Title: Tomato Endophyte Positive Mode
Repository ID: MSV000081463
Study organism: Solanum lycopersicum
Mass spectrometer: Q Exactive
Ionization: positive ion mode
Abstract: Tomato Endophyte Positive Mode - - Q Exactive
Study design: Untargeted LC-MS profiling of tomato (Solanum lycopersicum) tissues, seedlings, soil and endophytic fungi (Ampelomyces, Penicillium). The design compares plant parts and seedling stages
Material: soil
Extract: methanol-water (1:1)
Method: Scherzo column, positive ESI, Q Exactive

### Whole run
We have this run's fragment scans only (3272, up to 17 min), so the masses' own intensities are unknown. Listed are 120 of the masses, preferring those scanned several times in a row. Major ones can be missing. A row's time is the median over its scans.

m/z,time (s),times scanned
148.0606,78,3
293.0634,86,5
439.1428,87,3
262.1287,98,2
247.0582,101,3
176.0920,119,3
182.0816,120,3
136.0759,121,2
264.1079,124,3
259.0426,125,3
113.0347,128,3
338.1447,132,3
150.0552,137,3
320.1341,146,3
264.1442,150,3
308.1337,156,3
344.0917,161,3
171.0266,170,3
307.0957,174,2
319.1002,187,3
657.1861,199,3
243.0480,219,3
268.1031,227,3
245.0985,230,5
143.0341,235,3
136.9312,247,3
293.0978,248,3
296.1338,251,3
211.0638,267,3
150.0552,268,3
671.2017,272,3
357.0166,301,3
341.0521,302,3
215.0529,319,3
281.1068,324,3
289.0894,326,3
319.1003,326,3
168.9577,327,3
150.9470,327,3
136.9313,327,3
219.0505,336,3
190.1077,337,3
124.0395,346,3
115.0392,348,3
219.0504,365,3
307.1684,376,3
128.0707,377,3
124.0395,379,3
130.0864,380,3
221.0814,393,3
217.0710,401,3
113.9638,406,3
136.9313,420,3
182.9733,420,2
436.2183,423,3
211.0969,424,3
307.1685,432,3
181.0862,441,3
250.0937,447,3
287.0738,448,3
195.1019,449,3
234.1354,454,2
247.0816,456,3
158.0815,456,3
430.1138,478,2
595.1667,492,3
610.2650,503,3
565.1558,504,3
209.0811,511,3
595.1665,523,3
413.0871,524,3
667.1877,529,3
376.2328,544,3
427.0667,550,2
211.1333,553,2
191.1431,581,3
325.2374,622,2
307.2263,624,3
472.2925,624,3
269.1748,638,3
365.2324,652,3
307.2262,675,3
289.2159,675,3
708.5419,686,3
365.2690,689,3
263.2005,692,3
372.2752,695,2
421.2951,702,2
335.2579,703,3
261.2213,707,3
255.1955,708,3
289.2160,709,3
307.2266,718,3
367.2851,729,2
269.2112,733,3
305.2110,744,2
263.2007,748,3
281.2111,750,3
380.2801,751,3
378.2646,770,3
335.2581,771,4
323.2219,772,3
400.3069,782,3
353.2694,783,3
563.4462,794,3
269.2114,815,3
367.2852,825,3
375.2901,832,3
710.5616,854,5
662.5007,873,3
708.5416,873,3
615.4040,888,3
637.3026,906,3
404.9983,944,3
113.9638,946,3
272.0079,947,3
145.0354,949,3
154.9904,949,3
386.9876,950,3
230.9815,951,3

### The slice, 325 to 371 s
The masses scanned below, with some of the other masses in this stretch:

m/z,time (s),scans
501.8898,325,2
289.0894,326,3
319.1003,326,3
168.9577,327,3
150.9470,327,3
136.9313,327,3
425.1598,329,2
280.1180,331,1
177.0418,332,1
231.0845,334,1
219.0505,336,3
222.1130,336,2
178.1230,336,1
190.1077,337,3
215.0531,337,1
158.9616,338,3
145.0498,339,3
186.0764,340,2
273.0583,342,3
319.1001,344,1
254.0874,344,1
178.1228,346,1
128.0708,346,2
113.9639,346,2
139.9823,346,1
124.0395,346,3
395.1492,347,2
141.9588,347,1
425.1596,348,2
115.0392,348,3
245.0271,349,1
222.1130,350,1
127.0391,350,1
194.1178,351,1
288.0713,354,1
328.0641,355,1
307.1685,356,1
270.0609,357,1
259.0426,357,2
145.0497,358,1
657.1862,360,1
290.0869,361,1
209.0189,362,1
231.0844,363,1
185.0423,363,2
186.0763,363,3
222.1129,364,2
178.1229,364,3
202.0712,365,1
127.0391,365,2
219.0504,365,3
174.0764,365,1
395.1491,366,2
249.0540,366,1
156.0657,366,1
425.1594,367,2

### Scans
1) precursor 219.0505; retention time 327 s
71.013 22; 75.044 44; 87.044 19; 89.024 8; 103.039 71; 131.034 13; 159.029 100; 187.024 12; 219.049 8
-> Likely formula C8H10O7 ([M+H]+, ion C8H11O7+). (p = 0.76).
Peak assignments: m/z 71.013 C3H3O2+ (C5H8O5 lost); m/z 75.044 C3H7O2+ (C5H4O5 lost); m/z 87.044 C4H7O2+ (C4H4O5 lost); m/z 89.024 C3H5O3+ (C5H6O4 lost); m/z 103.039 C4H7O3+ (C4H4O4 lost); m/z 131.034 C5H7O4+ (C3H4O3 lost); m/z 159.029 C6H7O5+ (C2H4O2 lost); m/z 187.024 C7H7O6+ (CH4O lost); m/z 219.049 precursor

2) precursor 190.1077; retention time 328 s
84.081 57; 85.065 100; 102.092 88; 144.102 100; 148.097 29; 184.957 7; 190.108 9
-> Ion formula C8H16NO4+; adduct and structure open. (p = 1.00).
Peak assignments: m/z 84.081 C5H10N+ (C3H6O4 lost); m/z 85.065 C5H9O+ (C3H7NO3 lost); m/z 102.092 C5H12NO+ (C3H4O3 lost); m/z 144.102 C7H14NO2+ (CH2O2 lost); m/z 148.097 C6H14NO3+ (C2H2O lost); m/z 190.108 precursor

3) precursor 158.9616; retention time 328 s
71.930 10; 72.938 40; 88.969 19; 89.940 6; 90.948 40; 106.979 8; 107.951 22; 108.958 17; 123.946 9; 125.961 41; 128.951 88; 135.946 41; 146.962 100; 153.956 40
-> Reads as salt cluster ion. (p = 0.80)

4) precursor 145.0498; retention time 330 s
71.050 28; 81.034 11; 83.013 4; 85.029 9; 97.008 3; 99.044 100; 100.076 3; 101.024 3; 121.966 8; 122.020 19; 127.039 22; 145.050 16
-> Ion formula C6H9O4+; adduct and structure open. (p = 1.00).
Peak assignments: m/z 71.050 C4H7O+ (C2H2O3 lost); m/z 81.034 C5H5O+ (CH2O2 + H2O lost); m/z 85.029 C4H5O2+ (C2H4O2 lost); m/z 99.044 C5H7O2+ (CH2O2 lost); m/z 127.039 C6H7O3+ (H2O lost); m/z 145.050 precursor

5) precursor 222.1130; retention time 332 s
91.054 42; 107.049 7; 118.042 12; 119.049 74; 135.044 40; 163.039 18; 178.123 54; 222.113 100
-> Ion formula C12H16NO3+; adduct and structure open. (p = 1.00).
Peak assignments: m/z 91.054 C7H7+ (C5H9NO3 lost); m/z 107.049 C7H7O+ (C5H9NO2 lost); m/z 118.042 C8H6O+•; m/z 119.049 C8H7O+ (C4H9NO2 lost); m/z 135.044 C8H7O2+ (C4H9NO lost); m/z 163.039 C9H7O3+ (C3H9N lost); m/z 178.123 C11H16NO+ (CO2 lost); m/z 222.113 precursor

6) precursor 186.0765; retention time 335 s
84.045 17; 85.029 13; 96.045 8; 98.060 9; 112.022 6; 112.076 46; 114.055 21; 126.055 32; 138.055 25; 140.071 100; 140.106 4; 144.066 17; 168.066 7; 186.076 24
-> Ion formula C8H12NO4+; adduct and structure open. (p = 1.00).
Peak assignments: m/z 84.045 C4H6NO+ (C4H6O3 lost); m/z 85.029 C4H5O2+ (C4H7NO2 lost); m/z 96.045 C5H6NO+ (C3H6O3 lost); m/z 98.060 C5H8NO+ (C3H4O3 lost); m/z 112.076 C6H10NO+ (C2H2O3 lost); m/z 114.055 C5H8NO2+ (C3H4O2 lost); m/z 126.055 C6H8NO2+ (C2H4O2 lost); m/z 138.055 C7H8NO2+ (CH4O2 lost); m/z 140.071 C7H10NO2+ (CH2O2 lost); m/z 144.066 C6H10NO3+ (C2H2O lost); m/z 168.066 C8H10NO3+ (H2O lost); m/z 186.076 precursor

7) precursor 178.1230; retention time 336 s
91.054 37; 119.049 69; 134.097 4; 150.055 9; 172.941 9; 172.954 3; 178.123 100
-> Ion formula C11H16NO+; adduct and structure open. (p = 1.00).
Peak assignments: m/z 91.054 C7H7+ (C4H9NO lost); m/z 119.049 C8H7O+ (C3H9N lost); m/z 134.097 C9H12N+ (C2H4O lost); m/z 178.123 precursor
Structure candidates for C11H16NO [M]+, most likely first: [(E)-2-(4-hydroxyphenyl)ethenyl]-trimethylazanium, C[N+](C)(C)C=Cc1ccc(O)cc1: 0.12; trimethyl(phenacyl)azanium, C[N+](C)(C)CC(=O)c1ccccc1: 0.10; trimethyl-(4-methylbenzoyl)azanium, Cc1ccc(C(=O)[N+](C)(C)C)cc1: 0.06; (2-formylphenyl)methyl-trimethylazanium, C[N+](C)(C)Cc1ccccc1C=O: 0.05; not listed: 0.67

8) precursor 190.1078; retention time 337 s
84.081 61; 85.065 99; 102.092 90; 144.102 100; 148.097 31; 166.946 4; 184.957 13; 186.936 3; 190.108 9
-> Ion formula C8H16NO4+; adduct and structure open. (p = 1.00).
Peak assignments: m/z 84.081 C5H10N+ (C3H6O4 lost); m/z 85.065 C5H9O+ (C3H7NO3 lost); m/z 102.092 C5H12NO+ (C3H4O3 lost); m/z 144.102 C7H14NO2+ (CH2O2 lost); m/z 148.097 C6H14NO3+ (C2H2O lost); m/z 190.108 precursor

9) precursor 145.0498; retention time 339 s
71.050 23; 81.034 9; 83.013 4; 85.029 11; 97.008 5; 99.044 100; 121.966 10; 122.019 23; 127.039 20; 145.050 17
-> Ion formula C6H9O4+; adduct and structure open. (p = 1.00).
Peak assignments: m/z 71.050 C4H7O+ (C2H2O3 lost); m/z 81.034 C5H5O+ (CH2O2 + H2O lost); m/z 85.029 C4H5O2+ (C2H4O2 lost); m/z 99.044 C5H7O2+ (CH2O2 lost); m/z 127.039 C6H7O3+ (H2O lost); m/z 145.050 precursor

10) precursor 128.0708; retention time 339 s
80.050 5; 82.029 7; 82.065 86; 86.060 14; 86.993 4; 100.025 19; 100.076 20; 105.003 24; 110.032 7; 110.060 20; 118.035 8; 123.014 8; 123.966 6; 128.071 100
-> Ion formula C6H10NO2+; adduct and structure open. (p = 0.97).
Peak assignments: m/z 80.050 C5H6N+ (CH4O2 lost); m/z 82.029 C4H4NO+ (C2H6O lost); m/z 82.065 C5H8N+ (CH2O2 lost); m/z 86.060 C4H8NO+ (C2H2O lost); m/z 100.076 C5H10NO+ (CO lost); m/z 110.060 C6H8NO+ (H2O lost); m/z 128.071 precursor

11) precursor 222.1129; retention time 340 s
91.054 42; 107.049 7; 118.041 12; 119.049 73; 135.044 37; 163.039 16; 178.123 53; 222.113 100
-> Ion formula C12H16NO3+; adduct and structure open. (p = 1.00).
Peak assignments: m/z 91.054 C7H7+ (C5H9NO3 lost); m/z 107.049 C7H7O+ (C5H9NO2 lost); m/z 118.041 C8H6O+•; m/z 119.049 C8H7O+ (C4H9NO2 lost); m/z 135.044 C8H7O2+ (C4H9NO lost); m/z 163.039 C9H7O3+ (C3H9N lost); m/z 178.123 C11H16NO+ (CO2 lost); m/z 222.113 precursor

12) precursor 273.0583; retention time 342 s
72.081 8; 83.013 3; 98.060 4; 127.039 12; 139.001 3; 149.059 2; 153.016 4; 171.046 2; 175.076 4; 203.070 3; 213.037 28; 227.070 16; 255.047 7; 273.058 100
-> Likely formula C9H14O8 ([M+Na]+, ion C9H14NaO8+). (p = 0.91).
Peak assignments: m/z 83.013 C4H3O2+ (C5H11NaO6 lost); m/z 127.039 C6H7O3+ (C3H7NaO5 lost); m/z 139.001 C4H4NaO4+ (C5H10O4 lost); m/z 153.016 C5H6NaO4+ (C4H8O4 lost); m/z 213.037 C7H10NaO6+ (C2H4O2 lost); m/z 255.047 C9H12NaO7+ (H2O lost); m/z 273.058 precursor

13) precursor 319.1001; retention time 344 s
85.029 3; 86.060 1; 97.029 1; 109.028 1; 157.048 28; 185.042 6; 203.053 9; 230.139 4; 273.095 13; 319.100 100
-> Likely formula C11H20O9 ([M+Na]+, ion C11H20NaO9+). (p = 0.99).
Peak assignments: m/z 85.029 C4H5O2+; m/z 97.029 C5H5O2+; m/z 157.048 C5H10NaO4+ (C6H10O5 lost); m/z 185.042 C6H10NaO5+ (C5H10O4 lost); m/z 203.053 C6H12NaO6+ (C5H8O3 lost); m/z 273.095 C10H18NaO7+ (CH2O2 lost); m/z 319.100 precursor

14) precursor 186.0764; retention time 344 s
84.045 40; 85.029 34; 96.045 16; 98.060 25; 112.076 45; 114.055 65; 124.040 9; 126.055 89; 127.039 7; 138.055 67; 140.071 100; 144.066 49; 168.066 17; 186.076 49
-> Ion formula C8H12NO4+; adduct and structure open. (p = 1.00).
Peak assignments: m/z 84.045 C4H6NO+ (C4H6O3 lost); m/z 85.029 C4H5O2+ (C4H7NO2 lost); m/z 96.045 C5H6NO+ (C3H6O3 lost); m/z 98.060 C5H8NO+ (C3H4O3 lost); m/z 112.076 C6H10NO+ (C2H2O3 lost); m/z 114.055 C5H8NO2+ (C3H4O2 lost); m/z 124.040 C6H6NO2+ (C2H6O2 lost); m/z 126.055 C6H8NO2+ (C2H4O2 lost); m/z 127.039 C6H7O3+ (C2H5NO lost); m/z 138.055 C7H8NO2+ (CH4O2 lost); m/z 140.071 C7H10NO2+ (CH2O2 lost); m/z 144.066 C6H10NO3+ (C2H2O lost); m/z 168.066 C8H10NO3+ (H2O lost); m/z 186.076 precursor

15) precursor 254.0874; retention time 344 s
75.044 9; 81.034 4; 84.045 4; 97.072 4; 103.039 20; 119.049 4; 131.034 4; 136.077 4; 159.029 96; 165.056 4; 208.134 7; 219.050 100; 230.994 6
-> Likely formula C8H12O8 ([M+NH4]+, ion C8H16NO8+). (p = 0.98).
Peak assignments: m/z 75.044 C3H7O2+ (C5H9NO6 lost); m/z 81.034 C5H5O+; m/z 103.039 C4H7O3+ (C4H9NO5 lost); m/z 131.034 C5H7O4+ (C3H9NO4 lost); m/z 159.029 C6H7O5+; m/z 219.050 C8H11O7+ (H2O + NH3 lost)
Structure candidates for C8H12O8 [M+NH4]+, most likely first: COC(=O)C(O)C(O)(C(=O)OC)C(=O)OC (in silico): 0.13; COC(=O)C(O)C(O)(CC(=O)O)C(=O)OC: 0.09; not listed: 0.78

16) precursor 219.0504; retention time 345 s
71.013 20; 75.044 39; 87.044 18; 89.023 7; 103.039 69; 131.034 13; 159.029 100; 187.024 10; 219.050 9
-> Best ion formula, uncertain: C8H11O7+. (p = 0.76).
Peak assignments: m/z 71.013 C3H3O2+ (C5H8O5 lost); m/z 75.044 C3H7O2+ (C5H4O5 lost); m/z 87.044 C4H7O2+ (C4H4O5 lost); m/z 89.023 C3H5O3+ (C5H6O4 lost); m/z 103.039 C4H7O3+ (C4H4O4 lost); m/z 131.034 C5H7O4+ (C3H4O3 lost); m/z 159.029 C6H7O5+ (C2H4O2 lost); m/z 187.024 C7H7O6+ (CH4O lost); m/z 219.050 precursor

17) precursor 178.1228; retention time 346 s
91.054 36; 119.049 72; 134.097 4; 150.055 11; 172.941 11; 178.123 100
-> Ion formula C11H16NO+; adduct and structure open. (p = 1.00).
Peak assignments: m/z 91.054 C7H7+ (C4H9NO lost); m/z 119.049 C8H7O+ (C3H9N lost); m/z 134.097 C9H12N+ (C2H4O lost); m/z 178.123 precursor
Structure candidates for C11H16NO [M]+, most likely first: [(E)-2-(4-hydroxyphenyl)ethenyl]-trimethylazanium, C[N+](C)(C)C=Cc1ccc(O)cc1: 0.12; trimethyl(phenacyl)azanium, C[N+](C)(C)CC(=O)c1ccccc1: 0.10; trimethyl-(4-methylbenzoyl)azanium, Cc1ccc(C(=O)[N+](C)(C)C)cc1: 0.06; (2-formylphenyl)methyl-trimethylazanium, C[N+](C)(C)Cc1ccccc1C=O: 0.05; not listed: 0.67

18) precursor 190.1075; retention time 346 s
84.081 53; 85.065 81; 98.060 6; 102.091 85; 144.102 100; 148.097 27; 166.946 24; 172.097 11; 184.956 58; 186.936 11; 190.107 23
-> Ion formula C8H16NO4+; adduct and structure open. (p = 1.00).
Peak assignments: m/z 84.081 C5H10N+ (C3H6O4 lost); m/z 85.065 C5H9O+ (C3H7NO3 lost); m/z 98.060 C5H8NO+ (C3H8O3 lost); m/z 102.091 C5H12NO+ (C3H4O3 lost); m/z 144.102 C7H14NO2+ (CH2O2 lost); m/z 148.097 C6H14NO3+ (C2H2O lost); m/z 172.097 C8H14NO3+ (H2O lost); m/z 190.107 precursor

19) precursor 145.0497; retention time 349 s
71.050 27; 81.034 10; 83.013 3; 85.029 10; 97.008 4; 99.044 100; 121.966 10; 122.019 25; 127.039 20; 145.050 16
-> Ion formula C6H9O4+; adduct and structure open. (p = 1.00).
Peak assignments: m/z 71.050 C4H7O+ (C2H2O3 lost); m/z 81.034 C5H5O+ (CH2O2 + H2O lost); m/z 85.029 C4H5O2+ (C2H4O2 lost); m/z 99.044 C5H7O2+ (CH2O2 lost); m/z 127.039 C6H7O3+ (H2O lost); m/z 145.050 precursor

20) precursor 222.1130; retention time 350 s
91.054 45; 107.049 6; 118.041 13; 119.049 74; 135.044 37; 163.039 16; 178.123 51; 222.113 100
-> Ion formula C12H16NO3+; adduct and structure open. (p = 1.00).
Peak assignments: m/z 91.054 C7H7+ (C5H9NO3 lost); m/z 107.049 C7H7O+ (C5H9NO2 lost); m/z 118.041 C8H6O+•; m/z 119.049 C8H7O+ (C4H9NO2 lost); m/z 135.044 C8H7O2+ (C4H9NO lost); m/z 163.039 C9H7O3+ (C3H9N lost); m/z 178.123 C11H16NO+ (CO2 lost); m/z 222.113 precursor

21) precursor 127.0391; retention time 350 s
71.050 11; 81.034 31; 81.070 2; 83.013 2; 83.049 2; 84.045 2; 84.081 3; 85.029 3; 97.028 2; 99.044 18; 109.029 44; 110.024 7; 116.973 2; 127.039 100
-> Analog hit: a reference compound | Cc1cc(O)c(C)o1 | [M+H]+ | delta +13.9793 | +O -H2. (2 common, 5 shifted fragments) Formula C6H6O3, [M+H]+. The formula is firmer than the structure.
Peak assignments: m/z 71.050 C4H7O+ (C2O2 lost); m/z 81.034 C5H5O+ (CH2O2 lost); m/z 83.013 C4H3O2+ (C2H4O lost); m/z 85.029 C4H5O2+ (C2H2O lost); m/z 99.044 C5H7O2+ (CO lost); m/z 109.029 C6H5O2+ (H2O lost); m/z 127.039 precursor

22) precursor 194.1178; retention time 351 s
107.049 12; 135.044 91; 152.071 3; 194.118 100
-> Ion formula C11H16NO2+; adduct and structure open. (p = 0.99).
Peak assignments: m/z 107.049 C7H7O+ (C4H9NO lost); m/z 135.044 C8H7O2+ (C3H9N lost); m/z 194.118 precursor

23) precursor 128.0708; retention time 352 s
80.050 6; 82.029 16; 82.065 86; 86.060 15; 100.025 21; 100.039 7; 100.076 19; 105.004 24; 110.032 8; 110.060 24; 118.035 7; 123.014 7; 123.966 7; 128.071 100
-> Ion formula C6H10NO2+; adduct and structure open. (p = 0.97).
Peak assignments: m/z 80.050 C5H6N+ (CH4O2 lost); m/z 82.029 C4H4NO+ (C2H6O lost); m/z 82.065 C5H8N+ (CH2O2 lost); m/z 86.060 C4H8NO+ (C2H2O lost); m/z 100.039 C4H6NO2+ (C2H4 lost); m/z 100.076 C5H10NO+ (CO lost); m/z 110.060 C6H8NO+ (H2O lost); m/z 128.071 precursor

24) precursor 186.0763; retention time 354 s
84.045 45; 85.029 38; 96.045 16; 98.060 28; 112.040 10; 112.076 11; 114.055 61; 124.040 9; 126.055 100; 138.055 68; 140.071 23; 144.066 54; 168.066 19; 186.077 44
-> Ion formula C8H12NO4+; adduct and structure open. (p = 1.00).
Peak assignments: m/z 84.045 C4H6NO+ (C4H6O3 lost); m/z 85.029 C4H5O2+ (C4H7NO2 lost); m/z 96.045 C5H6NO+ (C3H6O3 lost); m/z 98.060 C5H8NO+ (C3H4O3 lost); m/z 112.040 C5H6NO2+ (C3H6O2 lost); m/z 112.076 C6H10NO+ (C2H2O3 lost); m/z 114.055 C5H8NO2+ (C3H4O2 lost); m/z 124.040 C6H6NO2+ (C2H6O2 lost); m/z 126.055 C6H8NO2+ (C2H4O2 lost); m/z 138.055 C7H8NO2+ (CH4O2 lost); m/z 140.071 C7H10NO2+ (CH2O2 lost); m/z 144.066 C6H10NO3+ (C2H2O lost); m/z 168.066 C8H10NO3+ (H2O lost); m/z 186.077 precursor

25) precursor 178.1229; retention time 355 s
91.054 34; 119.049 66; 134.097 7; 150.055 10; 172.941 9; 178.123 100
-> Ion formula C11H16NO+; adduct and structure open. (p = 1.00).
Peak assignments: m/z 91.054 C7H7+ (C4H9NO lost); m/z 119.049 C8H7O+ (C3H9N lost); m/z 134.097 C9H12N+ (C2H4O lost); m/z 178.123 precursor
Structure candidates for C11H16NO [M]+, most likely first: [(E)-2-(4-hydroxyphenyl)ethenyl]-trimethylazanium, C[N+](C)(C)C=Cc1ccc(O)cc1: 0.12; trimethyl(phenacyl)azanium, C[N+](C)(C)CC(=O)c1ccccc1: 0.10; trimethyl-(4-methylbenzoyl)azanium, Cc1ccc(C(=O)[N+](C)(C)C)cc1: 0.06; (2-formylphenyl)methyl-trimethylazanium, C[N+](C)(C)Cc1ccccc1C=O: 0.05; not listed: 0.67

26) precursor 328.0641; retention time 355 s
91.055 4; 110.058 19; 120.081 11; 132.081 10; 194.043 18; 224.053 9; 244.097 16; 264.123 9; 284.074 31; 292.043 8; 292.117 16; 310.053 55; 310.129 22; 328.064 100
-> Likely formula C11H15NO9 ([M+Na]+, ion C11H15NNaO9+). (p = 0.94). Class: Carboxylic acids and derivatives.
Peak assignments: m/z 91.055 C7H7+; m/z 110.058 C4H9NNaO+; m/z 120.081 C8H10N+; m/z 132.081 C9H10N+ (C2H5NaO9 lost); m/z 194.043 C7H9NNaO4+ (C4H6O5 lost); m/z 224.053 C8H11NNaO5+ (C3H4O4 lost); m/z 284.074 C10H15NNaO7+ (CO2 lost); m/z 310.053 C11H13NNaO8+ (H2O lost); m/z 328.064 precursor

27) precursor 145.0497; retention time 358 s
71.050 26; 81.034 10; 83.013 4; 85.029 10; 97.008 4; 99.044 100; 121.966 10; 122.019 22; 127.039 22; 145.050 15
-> Ion formula C6H9O4+; adduct and structure open. (p = 1.00).
Peak assignments: m/z 71.050 C4H7O+ (C2H2O3 lost); m/z 81.034 C5H5O+ (CH2O2 + H2O lost); m/z 85.029 C4H5O2+ (C2H4O2 lost); m/z 99.044 C5H7O2+ (CH2O2 lost); m/z 127.039 C6H7O3+ (H2O lost); m/z 145.050 precursor

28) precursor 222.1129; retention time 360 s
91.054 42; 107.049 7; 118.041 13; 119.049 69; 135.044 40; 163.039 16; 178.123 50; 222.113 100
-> Ion formula C12H16NO3+; adduct and structure open. (p = 1.00).
Peak assignments: m/z 91.054 C7H7+ (C5H9NO3 lost); m/z 107.049 C7H7O+ (C5H9NO2 lost); m/z 118.041 C8H6O+•; m/z 119.049 C8H7O+ (C4H9NO2 lost); m/z 135.044 C8H7O2+ (C4H9NO lost); m/z 163.039 C9H7O3+ (C3H9N lost); m/z 178.123 C11H16NO+ (CO2 lost); m/z 222.113 precursor

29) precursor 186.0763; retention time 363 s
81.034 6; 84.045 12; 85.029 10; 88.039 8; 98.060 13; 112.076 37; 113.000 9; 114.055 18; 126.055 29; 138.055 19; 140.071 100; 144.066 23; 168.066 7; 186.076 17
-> Ion formula C8H12NO4+; adduct and structure open. (p = 1.00).
Peak assignments: m/z 81.034 C5H5O+ (C3H7NO3 lost); m/z 84.045 C4H6NO+ (C4H6O3 lost); m/z 85.029 C4H5O2+ (C4H7NO2 lost); m/z 88.039 C3H6NO2+ (C5H6O2 lost); m/z 98.060 C5H8NO+ (C3H4O3 lost); m/z 112.076 C6H10NO+ (C2H2O3 lost); m/z 114.055 C5H8NO2+ (C3H4O2 lost); m/z 126.055 C6H8NO2+ (C2H4O2 lost); m/z 138.055 C7H8NO2+ (CH4O2 lost); m/z 140.071 C7H10NO2+ (CH2O2 lost); m/z 144.066 C6H10NO3+ (C2H2O lost); m/z 168.066 C8H10NO3+ (H2O lost); m/z 186.076 precursor

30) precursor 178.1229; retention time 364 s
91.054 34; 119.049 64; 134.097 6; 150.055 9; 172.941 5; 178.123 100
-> Ion formula C11H16NO+; adduct and structure open. (p = 1.00).
Peak assignments: m/z 91.054 C7H7+ (C4H9NO lost); m/z 119.049 C8H7O+ (C3H9N lost); m/z 134.097 C9H12N+ (C2H4O lost); m/z 178.123 precursor
Structure candidates for C11H16NO [M]+, most likely first: [(E)-2-(4-hydroxyphenyl)ethenyl]-trimethylazanium, C[N+](C)(C)C=Cc1ccc(O)cc1: 0.12; trimethyl(phenacyl)azanium, C[N+](C)(C)CC(=O)c1ccccc1: 0.10; trimethyl-(4-methylbenzoyl)azanium, Cc1ccc(C(=O)[N+](C)(C)C)cc1: 0.06; (2-formylphenyl)methyl-trimethylazanium, C[N+](C)(C)Cc1ccccc1C=O: 0.05; not listed: 0.67

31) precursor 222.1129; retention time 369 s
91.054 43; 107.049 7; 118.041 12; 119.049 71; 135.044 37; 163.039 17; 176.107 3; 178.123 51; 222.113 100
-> Ion formula C12H16NO3+; adduct and structure open. (p = 1.00).
Peak assignments: m/z 91.054 C7H7+ (C5H9NO3 lost); m/z 107.049 C7H7O+ (C5H9NO2 lost); m/z 118.041 C8H6O+•; m/z 119.049 C8H7O+ (C4H9NO2 lost); m/z 135.044 C8H7O2+ (C4H9NO lost); m/z 163.039 C9H7O3+ (C3H9N lost); m/z 178.123 C11H16NO+ (CO2 lost); m/z 222.113 precursor

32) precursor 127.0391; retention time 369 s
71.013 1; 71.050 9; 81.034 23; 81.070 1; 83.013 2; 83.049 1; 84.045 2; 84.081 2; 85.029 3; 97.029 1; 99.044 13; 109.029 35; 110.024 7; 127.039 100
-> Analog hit: a known compound | Cc1cc(O)c(C)o1 | [M+H]+ | delta +13.9793 | +O -H2. (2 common, 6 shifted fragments) That gives C6H6O3 ([M+H]+). The link is tentative.
Peak assignments: m/z 71.013 C3H3O2+ (C3H4O lost); m/z 71.050 C4H7O+ (C2O2 lost); m/z 81.034 C5H5O+ (CH2O2 lost); m/z 83.013 C4H3O2+ (C2H4O lost); m/z 85.029 C4H5O2+ (C2H2O lost); m/z 99.044 C5H7O2+ (CO lost); m/z 109.029 C6H5O2+ (H2O lost); m/z 127.039 precursor

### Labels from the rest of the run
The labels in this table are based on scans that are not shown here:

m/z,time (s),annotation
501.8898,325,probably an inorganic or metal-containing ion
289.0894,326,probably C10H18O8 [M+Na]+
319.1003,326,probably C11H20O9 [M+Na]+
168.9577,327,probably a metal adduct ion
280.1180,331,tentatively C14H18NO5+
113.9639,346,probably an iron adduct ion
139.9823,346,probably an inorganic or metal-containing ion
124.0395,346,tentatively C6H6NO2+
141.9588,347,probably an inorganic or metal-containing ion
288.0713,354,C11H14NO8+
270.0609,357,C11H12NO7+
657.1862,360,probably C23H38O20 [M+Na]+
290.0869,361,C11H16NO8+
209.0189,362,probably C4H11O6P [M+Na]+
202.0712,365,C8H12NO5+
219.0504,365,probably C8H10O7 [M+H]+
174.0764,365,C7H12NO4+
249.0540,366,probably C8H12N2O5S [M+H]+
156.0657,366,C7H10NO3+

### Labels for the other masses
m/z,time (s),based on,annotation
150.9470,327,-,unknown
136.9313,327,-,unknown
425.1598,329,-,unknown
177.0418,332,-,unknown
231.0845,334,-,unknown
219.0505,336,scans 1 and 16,probably C8H10O7 [M+H]+
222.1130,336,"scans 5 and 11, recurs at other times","C12H16NO3+ (perhaps background, or a peak's tail)"
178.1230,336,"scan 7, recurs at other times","C11H16NO+ (perhaps background, or a peak's tail)"
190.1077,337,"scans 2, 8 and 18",C8H16NO4+
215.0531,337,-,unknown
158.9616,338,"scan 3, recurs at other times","probably a salt cluster ion (perhaps background, or a peak's tail)"
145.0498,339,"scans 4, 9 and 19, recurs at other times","C6H9O4+ (perhaps background, or a peak's tail)"
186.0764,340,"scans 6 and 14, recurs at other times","C8H12NO4+ (perhaps background, or a peak's tail)"
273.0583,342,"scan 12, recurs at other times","probably C9H14O8 [M+Na]+ (perhaps background, or a peak's tail)"
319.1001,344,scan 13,probably C11H20O9 [M+Na]+
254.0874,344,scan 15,probably C8H12O8 [M+NH4]+
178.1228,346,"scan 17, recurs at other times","C11H16NO+ (perhaps background, or a peak's tail)"
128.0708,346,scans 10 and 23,C6H10NO2+
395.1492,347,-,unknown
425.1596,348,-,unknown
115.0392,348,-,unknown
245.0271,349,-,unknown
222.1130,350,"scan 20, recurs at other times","C12H16NO3+ (perhaps background, or a peak's tail)"
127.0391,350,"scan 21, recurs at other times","probably C6H6O3 [M+H]+ (perhaps background, or a peak's tail)"
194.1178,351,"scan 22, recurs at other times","C11H16NO2+ (perhaps background, or a peak's tail)"
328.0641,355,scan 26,probably C11H15NO9 [M+Na]+
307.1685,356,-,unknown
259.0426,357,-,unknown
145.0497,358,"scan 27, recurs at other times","C6H9O4+ (perhaps background, or a peak's tail)"
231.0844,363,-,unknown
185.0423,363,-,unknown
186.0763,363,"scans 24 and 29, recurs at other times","C8H12NO4+ (perhaps background, or a peak's tail)"
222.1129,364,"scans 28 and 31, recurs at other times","C12H16NO3+ (perhaps background, or a peak's tail)"
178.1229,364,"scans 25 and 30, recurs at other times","C11H16NO+ (perhaps background, or a peak's tail)"
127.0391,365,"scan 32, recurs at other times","probably C6H6O3 [M+H]+ (perhaps background, or a peak's tail)"
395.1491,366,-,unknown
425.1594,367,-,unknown